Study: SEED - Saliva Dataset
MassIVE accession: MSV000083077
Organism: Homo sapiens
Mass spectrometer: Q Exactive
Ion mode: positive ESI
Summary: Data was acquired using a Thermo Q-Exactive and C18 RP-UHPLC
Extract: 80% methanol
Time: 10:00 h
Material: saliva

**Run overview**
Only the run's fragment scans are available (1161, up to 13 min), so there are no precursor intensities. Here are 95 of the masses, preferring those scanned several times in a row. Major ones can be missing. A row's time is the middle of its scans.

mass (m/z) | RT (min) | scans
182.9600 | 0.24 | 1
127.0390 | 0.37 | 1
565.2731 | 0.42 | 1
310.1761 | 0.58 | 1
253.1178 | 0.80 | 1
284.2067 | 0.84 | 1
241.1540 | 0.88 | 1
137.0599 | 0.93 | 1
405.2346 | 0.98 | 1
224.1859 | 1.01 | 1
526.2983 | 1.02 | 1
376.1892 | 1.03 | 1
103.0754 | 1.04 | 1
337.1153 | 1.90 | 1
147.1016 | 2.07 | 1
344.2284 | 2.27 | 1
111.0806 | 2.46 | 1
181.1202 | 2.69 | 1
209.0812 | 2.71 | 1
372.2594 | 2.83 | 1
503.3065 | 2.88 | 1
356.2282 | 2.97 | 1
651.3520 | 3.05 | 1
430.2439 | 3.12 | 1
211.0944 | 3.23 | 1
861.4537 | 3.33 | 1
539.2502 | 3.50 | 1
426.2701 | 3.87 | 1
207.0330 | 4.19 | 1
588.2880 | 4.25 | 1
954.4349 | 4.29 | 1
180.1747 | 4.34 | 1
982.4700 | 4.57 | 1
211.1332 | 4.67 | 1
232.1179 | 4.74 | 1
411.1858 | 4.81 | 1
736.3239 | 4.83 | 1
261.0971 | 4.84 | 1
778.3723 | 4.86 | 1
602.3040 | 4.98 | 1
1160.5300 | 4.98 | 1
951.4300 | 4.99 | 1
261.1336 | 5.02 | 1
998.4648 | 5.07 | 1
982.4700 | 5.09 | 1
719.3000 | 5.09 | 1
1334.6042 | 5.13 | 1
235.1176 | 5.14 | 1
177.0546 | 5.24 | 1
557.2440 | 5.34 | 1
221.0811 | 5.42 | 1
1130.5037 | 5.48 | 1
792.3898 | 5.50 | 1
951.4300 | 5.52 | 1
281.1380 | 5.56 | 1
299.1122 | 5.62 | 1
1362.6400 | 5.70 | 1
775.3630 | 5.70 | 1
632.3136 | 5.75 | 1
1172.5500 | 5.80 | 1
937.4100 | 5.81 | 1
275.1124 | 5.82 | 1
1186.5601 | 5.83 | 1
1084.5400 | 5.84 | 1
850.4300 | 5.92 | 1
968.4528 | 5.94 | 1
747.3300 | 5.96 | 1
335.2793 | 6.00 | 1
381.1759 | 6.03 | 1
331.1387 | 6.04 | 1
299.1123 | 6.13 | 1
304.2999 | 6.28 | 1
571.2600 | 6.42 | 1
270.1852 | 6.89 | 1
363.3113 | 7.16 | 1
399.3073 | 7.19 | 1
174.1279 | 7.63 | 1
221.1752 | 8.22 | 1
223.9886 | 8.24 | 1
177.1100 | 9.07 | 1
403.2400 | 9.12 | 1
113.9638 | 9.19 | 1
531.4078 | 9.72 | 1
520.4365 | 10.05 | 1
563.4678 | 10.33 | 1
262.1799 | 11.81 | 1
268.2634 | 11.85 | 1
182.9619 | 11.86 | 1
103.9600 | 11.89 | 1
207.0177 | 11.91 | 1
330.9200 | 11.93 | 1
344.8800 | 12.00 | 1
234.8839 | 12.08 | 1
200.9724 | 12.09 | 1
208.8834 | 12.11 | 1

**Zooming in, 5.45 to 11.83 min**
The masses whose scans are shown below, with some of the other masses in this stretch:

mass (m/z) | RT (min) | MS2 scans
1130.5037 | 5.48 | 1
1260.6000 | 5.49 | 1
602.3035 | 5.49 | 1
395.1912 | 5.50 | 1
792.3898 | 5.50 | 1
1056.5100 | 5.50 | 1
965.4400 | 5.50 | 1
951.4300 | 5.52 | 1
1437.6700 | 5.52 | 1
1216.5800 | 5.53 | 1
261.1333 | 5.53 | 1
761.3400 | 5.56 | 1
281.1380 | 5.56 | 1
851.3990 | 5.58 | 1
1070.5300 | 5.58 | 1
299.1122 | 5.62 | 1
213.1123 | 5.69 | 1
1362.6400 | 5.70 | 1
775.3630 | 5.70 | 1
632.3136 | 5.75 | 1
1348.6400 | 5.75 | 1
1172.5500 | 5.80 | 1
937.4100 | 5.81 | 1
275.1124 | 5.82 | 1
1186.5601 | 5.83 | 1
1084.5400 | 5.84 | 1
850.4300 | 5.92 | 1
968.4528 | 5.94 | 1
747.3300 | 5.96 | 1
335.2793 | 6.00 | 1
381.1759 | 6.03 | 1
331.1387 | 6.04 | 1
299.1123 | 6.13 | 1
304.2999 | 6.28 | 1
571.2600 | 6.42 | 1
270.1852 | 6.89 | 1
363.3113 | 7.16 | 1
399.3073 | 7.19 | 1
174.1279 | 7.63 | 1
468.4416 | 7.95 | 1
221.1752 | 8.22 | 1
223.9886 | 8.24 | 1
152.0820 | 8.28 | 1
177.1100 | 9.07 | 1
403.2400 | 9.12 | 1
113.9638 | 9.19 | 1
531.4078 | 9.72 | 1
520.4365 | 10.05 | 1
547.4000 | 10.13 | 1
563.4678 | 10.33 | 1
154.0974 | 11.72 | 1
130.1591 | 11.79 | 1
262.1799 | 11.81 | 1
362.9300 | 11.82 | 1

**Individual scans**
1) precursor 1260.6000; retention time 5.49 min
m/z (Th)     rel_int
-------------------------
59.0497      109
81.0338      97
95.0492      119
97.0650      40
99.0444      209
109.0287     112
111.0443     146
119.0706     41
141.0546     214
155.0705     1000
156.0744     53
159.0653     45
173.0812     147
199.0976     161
Small ions: 173.0812 C8H13O4+, 155.0705 C8H11O3+, 141.0546 C7H9O3+, 111.0443 C6H7O2+, 109.0287 C6H5O2+, 99.0444 C5H7O2+, 95.0492 C6H7O+, 81.0338 C5H5O+, 59.0497 C3H7O+. No formula scored well. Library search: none.

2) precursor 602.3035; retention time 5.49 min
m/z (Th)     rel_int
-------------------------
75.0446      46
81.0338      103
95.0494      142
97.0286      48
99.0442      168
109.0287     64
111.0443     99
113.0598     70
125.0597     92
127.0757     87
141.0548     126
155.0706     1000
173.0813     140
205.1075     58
C25H48NO15+; most likely C25H44O15 as [M+NH4]+. No structure assigned. Confidence 0.89.
Peaks:
- 75.0446 C3H7O2+
- 81.0338 C5H5O+
- 95.0494 C6H7O+
- 97.0286 C5H5O2+
- 99.0442 C5H7O2+
- 109.0287 C6H5O2+
- 111.0443 C6H7O2+
- 113.0598 C6H9O2+
- 125.0597 C7H9O2+
- 127.0757 C7H11O2+
- 141.0548 C7H9O3+
- 155.0706 C8H11O3+
- 173.0813 C8H13O4+
- 205.1075 C9H17O5+

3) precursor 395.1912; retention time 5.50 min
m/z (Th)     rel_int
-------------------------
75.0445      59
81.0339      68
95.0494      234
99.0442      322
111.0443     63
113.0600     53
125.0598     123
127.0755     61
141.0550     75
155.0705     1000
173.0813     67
C17H31O10+; most likely C17H30O10 as [M+H]+. No structure assigned. Confidence 0.80.
Peaks:
- 75.0445 C3H7O2+
- 81.0339 C5H5O+
- 95.0494 C6H7O+
- 99.0442 C5H7O2+
- 111.0443 C6H7O2+
- 113.0600 C6H9O2+
- 125.0598 C7H9O2+
- 127.0755 C7H11O2+
- 141.0550 C7H9O3+
- 155.0705 C8H11O3+
- 173.0813 C8H13O4+
Structure candidates for C17H30O10 [M+H]+, most likely first:
- COCC1OC(OC2C3COC(O3)C(OC)C2OC)C(OC)C(OC)C1O (in silico), p=0.10
- COCC1OC(OC2C3COC(O3)C(O)C2OC)C(OC)C(OC)C1OC (in silico), p=0.03
- COCC1OC(OC2C=C(OC)C(O)OC2CO)C(OC)C(OC)C1OC, p=0.03
- COCC1OC(OC2C3COC(O3)C(OC)C2OC)C(O)C(OC)C1OC (in silico), p=0.03
- none of these, p=0.81

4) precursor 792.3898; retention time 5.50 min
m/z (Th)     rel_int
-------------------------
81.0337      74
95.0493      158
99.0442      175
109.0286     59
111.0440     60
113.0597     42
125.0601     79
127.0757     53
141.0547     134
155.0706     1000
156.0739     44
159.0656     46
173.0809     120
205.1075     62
Small ions: 155.0706 C8H11O3+, 141.0547 C7H9O3+, 127.0757 C7H11O2+, 125.0601 C7H9O2+, 111.0440 C6H7O2+, 109.0286 C6H5O2+, 99.0442 C5H7O2+, 95.0493 C6H7O+, 81.0337 C5H5O+. No formula scored well. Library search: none.

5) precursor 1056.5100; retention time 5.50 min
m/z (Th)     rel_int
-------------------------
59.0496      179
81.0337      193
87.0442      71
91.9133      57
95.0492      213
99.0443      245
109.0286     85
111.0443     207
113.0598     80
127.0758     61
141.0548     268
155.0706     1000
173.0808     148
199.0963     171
Small ions: 155.0706 C8H11O3+, 141.0548 C7H9O3+, 127.0758 C7H11O2+, 113.0598 C6H9O2+, 111.0443 C6H7O2+, 109.0286 C6H5O2+, 99.0443 C5H7O2+, 95.0492 C6H7O+, 87.0442 C4H7O2+, 81.0337 C5H5O+, 59.0496 C3H7O+. No formula scored well. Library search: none.

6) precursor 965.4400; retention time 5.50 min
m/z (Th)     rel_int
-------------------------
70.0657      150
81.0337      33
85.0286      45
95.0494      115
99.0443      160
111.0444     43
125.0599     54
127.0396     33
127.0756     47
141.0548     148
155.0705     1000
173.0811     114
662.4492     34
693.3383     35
Small ions: 173.0811 C8H13O4+, 155.0705 C8H11O3+, 141.0548 C7H9O3+, 125.0599 C7H9O2+, 99.0443 C5H7O2+, 95.0494 C6H7O+, 70.0657 C4H8N+. No formula scored well. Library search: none.

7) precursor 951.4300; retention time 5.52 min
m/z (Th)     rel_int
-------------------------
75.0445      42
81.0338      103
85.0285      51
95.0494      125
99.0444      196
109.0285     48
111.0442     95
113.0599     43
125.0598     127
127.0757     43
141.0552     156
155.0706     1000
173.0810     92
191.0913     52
Small ions: 155.0706 C8H11O3+, 141.0552 C7H9O3+, 125.0598 C7H9O2+, 111.0442 C6H7O2+, 99.0444 C5H7O2+, 95.0494 C6H7O+, 85.0285 C4H5O2+, 81.0338 C5H5O+. No formula scored well. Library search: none.

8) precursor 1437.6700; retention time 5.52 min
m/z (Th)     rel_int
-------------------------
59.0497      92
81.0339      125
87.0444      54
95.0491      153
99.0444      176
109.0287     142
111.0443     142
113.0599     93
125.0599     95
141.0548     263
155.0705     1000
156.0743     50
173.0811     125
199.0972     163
Small ions: 173.0811 C8H13O4+, 155.0705 C8H11O3+, 141.0548 C7H9O3+, 125.0599 C7H9O2+, 113.0599 C6H9O2+, 111.0443 C6H7O2+, 109.0287 C6H5O2+, 99.0444 C5H7O2+, 95.0491 C6H7O+, 87.0444 C4H7O2+, 81.0339 C5H5O+, 59.0497 C3H7O+. No formula scored well. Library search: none.

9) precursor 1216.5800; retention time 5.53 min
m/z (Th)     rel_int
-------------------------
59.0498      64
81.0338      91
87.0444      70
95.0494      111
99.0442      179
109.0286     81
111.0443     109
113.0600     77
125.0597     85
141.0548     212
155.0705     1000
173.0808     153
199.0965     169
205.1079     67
Small ions: 155.0705 C8H11O3+, 141.0548 C7H9O3+, 125.0597 C7H9O2+, 113.0600 C6H9O2+, 111.0443 C6H7O2+, 109.0286 C6H5O2+, 99.0442 C5H7O2+, 95.0494 C6H7O+, 87.0444 C4H7O2+, 81.0338 C5H5O+, 59.0498 C3H7O+. No formula scored well. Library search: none.

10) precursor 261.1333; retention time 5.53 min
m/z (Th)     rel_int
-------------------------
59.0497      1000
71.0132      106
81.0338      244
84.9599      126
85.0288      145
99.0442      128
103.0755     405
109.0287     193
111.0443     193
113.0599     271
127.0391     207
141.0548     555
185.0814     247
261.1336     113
Tentative composition C12H21O6+. Confidence 0.72.
Peaks:
- 59.0497 C3H7O+
- 71.0132 C3H3O2+ loss of C9H18O4
- 81.0338 C5H5O+ loss of C7H16O5
- 85.0288 C4H5O2+ loss of C8H16O4
- 99.0442 C5H7O2+ loss of C7H14O4
- 103.0755 C5H11O2+ loss of C7H10O4
- 109.0287 C6H5O2+
- 111.0443 C6H7O2+ loss of C6H14O4
- 113.0599 C6H9O2+ loss of C6H12O4
- 127.0391 C6H7O3+ loss of C6H14O3
- 141.0548 C7H9O3+ loss of C5H12O3
- 185.0814 C9H13O4+ loss of C3H8O2
- 261.1336 C12H21O6+ (precursor)

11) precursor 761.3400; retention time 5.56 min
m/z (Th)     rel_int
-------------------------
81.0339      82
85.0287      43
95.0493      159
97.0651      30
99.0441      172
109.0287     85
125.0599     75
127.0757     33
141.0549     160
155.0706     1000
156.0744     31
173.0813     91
Small ions: 173.0813 C8H13O4+, 155.0706 C8H11O3+, 141.0549 C7H9O3+, 125.0599 C7H9O2+, 109.0287 C6H5O2+, 99.0441 C5H7O2+, 95.0493 C6H7O+, 81.0339 C5H5O+. No formula scored well. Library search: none.

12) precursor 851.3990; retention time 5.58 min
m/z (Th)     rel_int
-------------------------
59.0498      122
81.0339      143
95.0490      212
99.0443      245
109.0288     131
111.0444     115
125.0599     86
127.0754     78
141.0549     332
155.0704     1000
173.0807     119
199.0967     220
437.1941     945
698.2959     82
Tentative composition C48H60NaO12+. A better scan would help confirm this. Confidence 0.90.
Peaks:
- 59.0498 C3H7O+
- 81.0339 C5H5O+
- 95.0490 C6H7O+
- 99.0443 C5H7O2+
- 109.0288 C6H5O2+
- 111.0444 C6H7O2+
- 125.0599 C7H9O2+
- 127.0754 C7H11O2+
- 141.0549 C7H9O3+
- 155.0704 C8H11O3+
- 173.0807 C8H13O4+
- 199.0967 C10H15O4+
- 437.1941 C24H30NaO6+

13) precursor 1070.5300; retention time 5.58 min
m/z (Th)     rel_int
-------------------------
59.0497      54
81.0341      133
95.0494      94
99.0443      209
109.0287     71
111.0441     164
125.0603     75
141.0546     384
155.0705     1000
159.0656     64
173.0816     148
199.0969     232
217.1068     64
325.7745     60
Small ions: 159.0656 C7H11O4+, 155.0705 C8H11O3+, 141.0546 C7H9O3+, 125.0603 C7H9O2+, 111.0441 C6H7O2+, 109.0287 C6H5O2+, 99.0443 C5H7O2+, 95.0494 C6H7O+, 81.0341 C5H5O+, 59.0497 C3H7O+. No formula scored well. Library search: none.

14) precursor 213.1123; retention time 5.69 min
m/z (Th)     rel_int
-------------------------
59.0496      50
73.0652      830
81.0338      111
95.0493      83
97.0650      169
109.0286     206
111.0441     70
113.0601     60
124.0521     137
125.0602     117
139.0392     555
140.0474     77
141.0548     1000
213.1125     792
Composition C11H17O4+; not identified further. Confidence 0.99.
Peaks:
- 59.0496 C3H7O+ loss of C8H10O3
- 73.0652 C4H9O+ loss of C7H8O3
- 81.0338 C5H5O+ loss of C6H12O3
- 95.0493 C6H7O+ loss of C5H10O3
- 97.0650 C6H9O+ loss of C5H8O3
- 109.0286 C6H5O2+ loss of C5H12O2
- 111.0441 C6H7O2+ loss of C5H10O2
- 113.0601 C6H9O2+ loss of C5H8O2
- 124.0521 C7H8O2+•
- 125.0602 C7H9O2+ loss of C4H8O2
- 139.0392 C7H7O3+ loss of C4H10O
- 141.0548 C7H9O3+ loss of C4H8O
- 213.1125 C11H17O4+ (precursor)

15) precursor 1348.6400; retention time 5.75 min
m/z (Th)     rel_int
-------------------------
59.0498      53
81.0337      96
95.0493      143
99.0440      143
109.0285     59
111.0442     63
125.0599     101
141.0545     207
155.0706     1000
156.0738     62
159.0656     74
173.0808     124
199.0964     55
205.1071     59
Small ions: 159.0656 C7H11O4+, 155.0706 C8H11O3+, 141.0545 C7H9O3+, 125.0599 C7H9O2+, 111.0442 C6H7O2+, 109.0285 C6H5O2+, 99.0440 C5H7O2+, 95.0493 C6H7O+, 81.0337 C5H5O+, 59.0498 C3H7O+. No formula scored well. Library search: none.

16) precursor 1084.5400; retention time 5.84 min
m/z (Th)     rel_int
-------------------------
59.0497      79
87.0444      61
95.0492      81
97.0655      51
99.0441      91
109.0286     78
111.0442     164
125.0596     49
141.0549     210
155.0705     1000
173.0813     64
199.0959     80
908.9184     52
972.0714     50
Small ions: 173.0813 C8H13O4+, 155.0705 C8H11O3+, 141.0549 C7H9O3+, 111.0442 C6H7O2+, 109.0286 C6H5O2+, 99.0441 C5H7O2+, 97.0655 C6H9O+, 95.0492 C6H7O+, 87.0444 C4H7O2+, 59.0497 C3H7O+. No formula scored well. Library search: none.

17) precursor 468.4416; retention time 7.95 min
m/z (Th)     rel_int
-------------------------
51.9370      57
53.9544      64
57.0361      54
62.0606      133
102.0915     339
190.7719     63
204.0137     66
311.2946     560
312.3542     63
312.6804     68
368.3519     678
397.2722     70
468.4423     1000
C29H58NO3+; most likely C29H57NO3 as [M+H]+. No structure assigned. Confidence 0.92.
Peaks:
- 62.0606 C2H8NO+
- 102.0915 C5H12NO+
- 311.2946 C20H39O2+ loss of C9H19NO
- 368.3519 C23H46NO2+ loss of C6H12O
- 468.4423 C29H58NO3+ (precursor)
Structure candidates for C29H57NO3 [M+H]+, most likely first:
- CCCCCCCCCCCCCCCCCC(=O)OCCN1C(C)(C)CC(O)CC1(C)C, p=0.61
- none of these, p=0.39

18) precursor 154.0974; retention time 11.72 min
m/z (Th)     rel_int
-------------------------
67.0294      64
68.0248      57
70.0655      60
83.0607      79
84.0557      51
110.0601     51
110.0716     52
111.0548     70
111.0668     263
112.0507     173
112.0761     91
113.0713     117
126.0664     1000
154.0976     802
Composition C7H12N3O+; not identified further. Confidence 1.00.
Peaks:
- 67.0294 C3H3N2+ loss of C4H9NO
- 70.0655 C4H8N+ loss of C3H4N2O
- 83.0607 C4H7N2+ loss of C3H5NO
- 84.0557 C3H6N3+ loss of C4H6O
- 110.0601 C6H8NO+ loss of CH4N2
- 110.0716 C5H8N3+ loss of C2H4O
- 111.0548 C5H7N2O+ loss of C2H5N
- 112.0507 C4H6N3O+ loss of C3H6
- 112.0761 C6H10NO+ loss of CH2N2
- 113.0713 C5H9N2O+ loss of C2H3N
- 126.0664 C5H8N3O+ loss of C2H4
- 154.0976 C7H12N3O+ (precursor)

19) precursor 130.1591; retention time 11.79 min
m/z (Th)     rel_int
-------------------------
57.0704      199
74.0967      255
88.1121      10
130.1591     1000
Composition C8H20N+; not identified further. Confidence 1.00. Class: Organonitrogen compounds.
Peaks:
- 57.0704 C4H9+ loss of C4H11N
- 74.0967 C4H12N+ loss of C4H8
- 130.1591 C8H20N+ (precursor)

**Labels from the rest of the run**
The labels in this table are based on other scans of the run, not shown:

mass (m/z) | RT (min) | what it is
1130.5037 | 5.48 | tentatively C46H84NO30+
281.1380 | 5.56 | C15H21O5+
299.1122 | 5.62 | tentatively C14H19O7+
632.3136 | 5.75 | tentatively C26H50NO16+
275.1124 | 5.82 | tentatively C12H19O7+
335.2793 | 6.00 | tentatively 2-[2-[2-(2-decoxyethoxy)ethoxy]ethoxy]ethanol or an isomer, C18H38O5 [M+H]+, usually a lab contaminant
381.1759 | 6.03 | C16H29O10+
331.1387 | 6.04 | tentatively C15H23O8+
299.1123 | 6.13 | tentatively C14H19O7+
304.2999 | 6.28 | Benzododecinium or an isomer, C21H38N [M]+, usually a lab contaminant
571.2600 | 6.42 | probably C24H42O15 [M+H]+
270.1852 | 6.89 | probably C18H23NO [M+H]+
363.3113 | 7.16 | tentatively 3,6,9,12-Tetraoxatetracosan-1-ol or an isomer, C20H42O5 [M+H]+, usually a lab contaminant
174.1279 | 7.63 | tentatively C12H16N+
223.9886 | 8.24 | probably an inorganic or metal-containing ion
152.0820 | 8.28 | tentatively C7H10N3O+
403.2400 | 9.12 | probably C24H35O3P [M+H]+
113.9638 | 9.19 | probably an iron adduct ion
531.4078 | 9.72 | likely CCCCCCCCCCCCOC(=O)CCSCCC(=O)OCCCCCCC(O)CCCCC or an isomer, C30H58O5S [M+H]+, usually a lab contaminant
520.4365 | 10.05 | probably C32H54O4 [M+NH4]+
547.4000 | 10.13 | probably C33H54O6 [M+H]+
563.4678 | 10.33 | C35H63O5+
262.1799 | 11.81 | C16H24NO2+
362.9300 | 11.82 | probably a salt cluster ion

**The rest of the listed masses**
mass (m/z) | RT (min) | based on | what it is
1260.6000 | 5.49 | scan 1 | unassigned
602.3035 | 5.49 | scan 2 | probably C25H44O15 [M+NH4]+
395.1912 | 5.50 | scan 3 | probably C17H30O10 [M+H]+
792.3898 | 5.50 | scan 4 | unassigned
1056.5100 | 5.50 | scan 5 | unassigned
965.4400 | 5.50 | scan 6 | unassigned
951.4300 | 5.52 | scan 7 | unassigned
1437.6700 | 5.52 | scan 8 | unassigned
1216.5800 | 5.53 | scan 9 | unassigned
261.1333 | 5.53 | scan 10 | tentatively C12H21O6+
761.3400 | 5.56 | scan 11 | unassigned
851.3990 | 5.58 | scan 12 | tentatively C48H60NaO12+
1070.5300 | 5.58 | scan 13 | unassigned
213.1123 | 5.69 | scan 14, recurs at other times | C11H17O4+ (perhaps background, or a peak's tail)
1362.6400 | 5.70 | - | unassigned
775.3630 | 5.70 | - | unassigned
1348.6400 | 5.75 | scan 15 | unassigned
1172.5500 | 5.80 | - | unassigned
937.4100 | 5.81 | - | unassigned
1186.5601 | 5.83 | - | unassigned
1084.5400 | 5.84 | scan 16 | unassigned
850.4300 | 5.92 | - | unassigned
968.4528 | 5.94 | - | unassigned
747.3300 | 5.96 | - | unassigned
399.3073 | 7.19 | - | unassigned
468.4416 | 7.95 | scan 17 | probably C29H57NO3 [M+H]+
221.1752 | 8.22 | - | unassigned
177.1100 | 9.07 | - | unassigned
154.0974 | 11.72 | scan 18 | C7H12N3O+
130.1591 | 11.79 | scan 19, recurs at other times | C8H20N+ (perhaps background, or a peak's tail)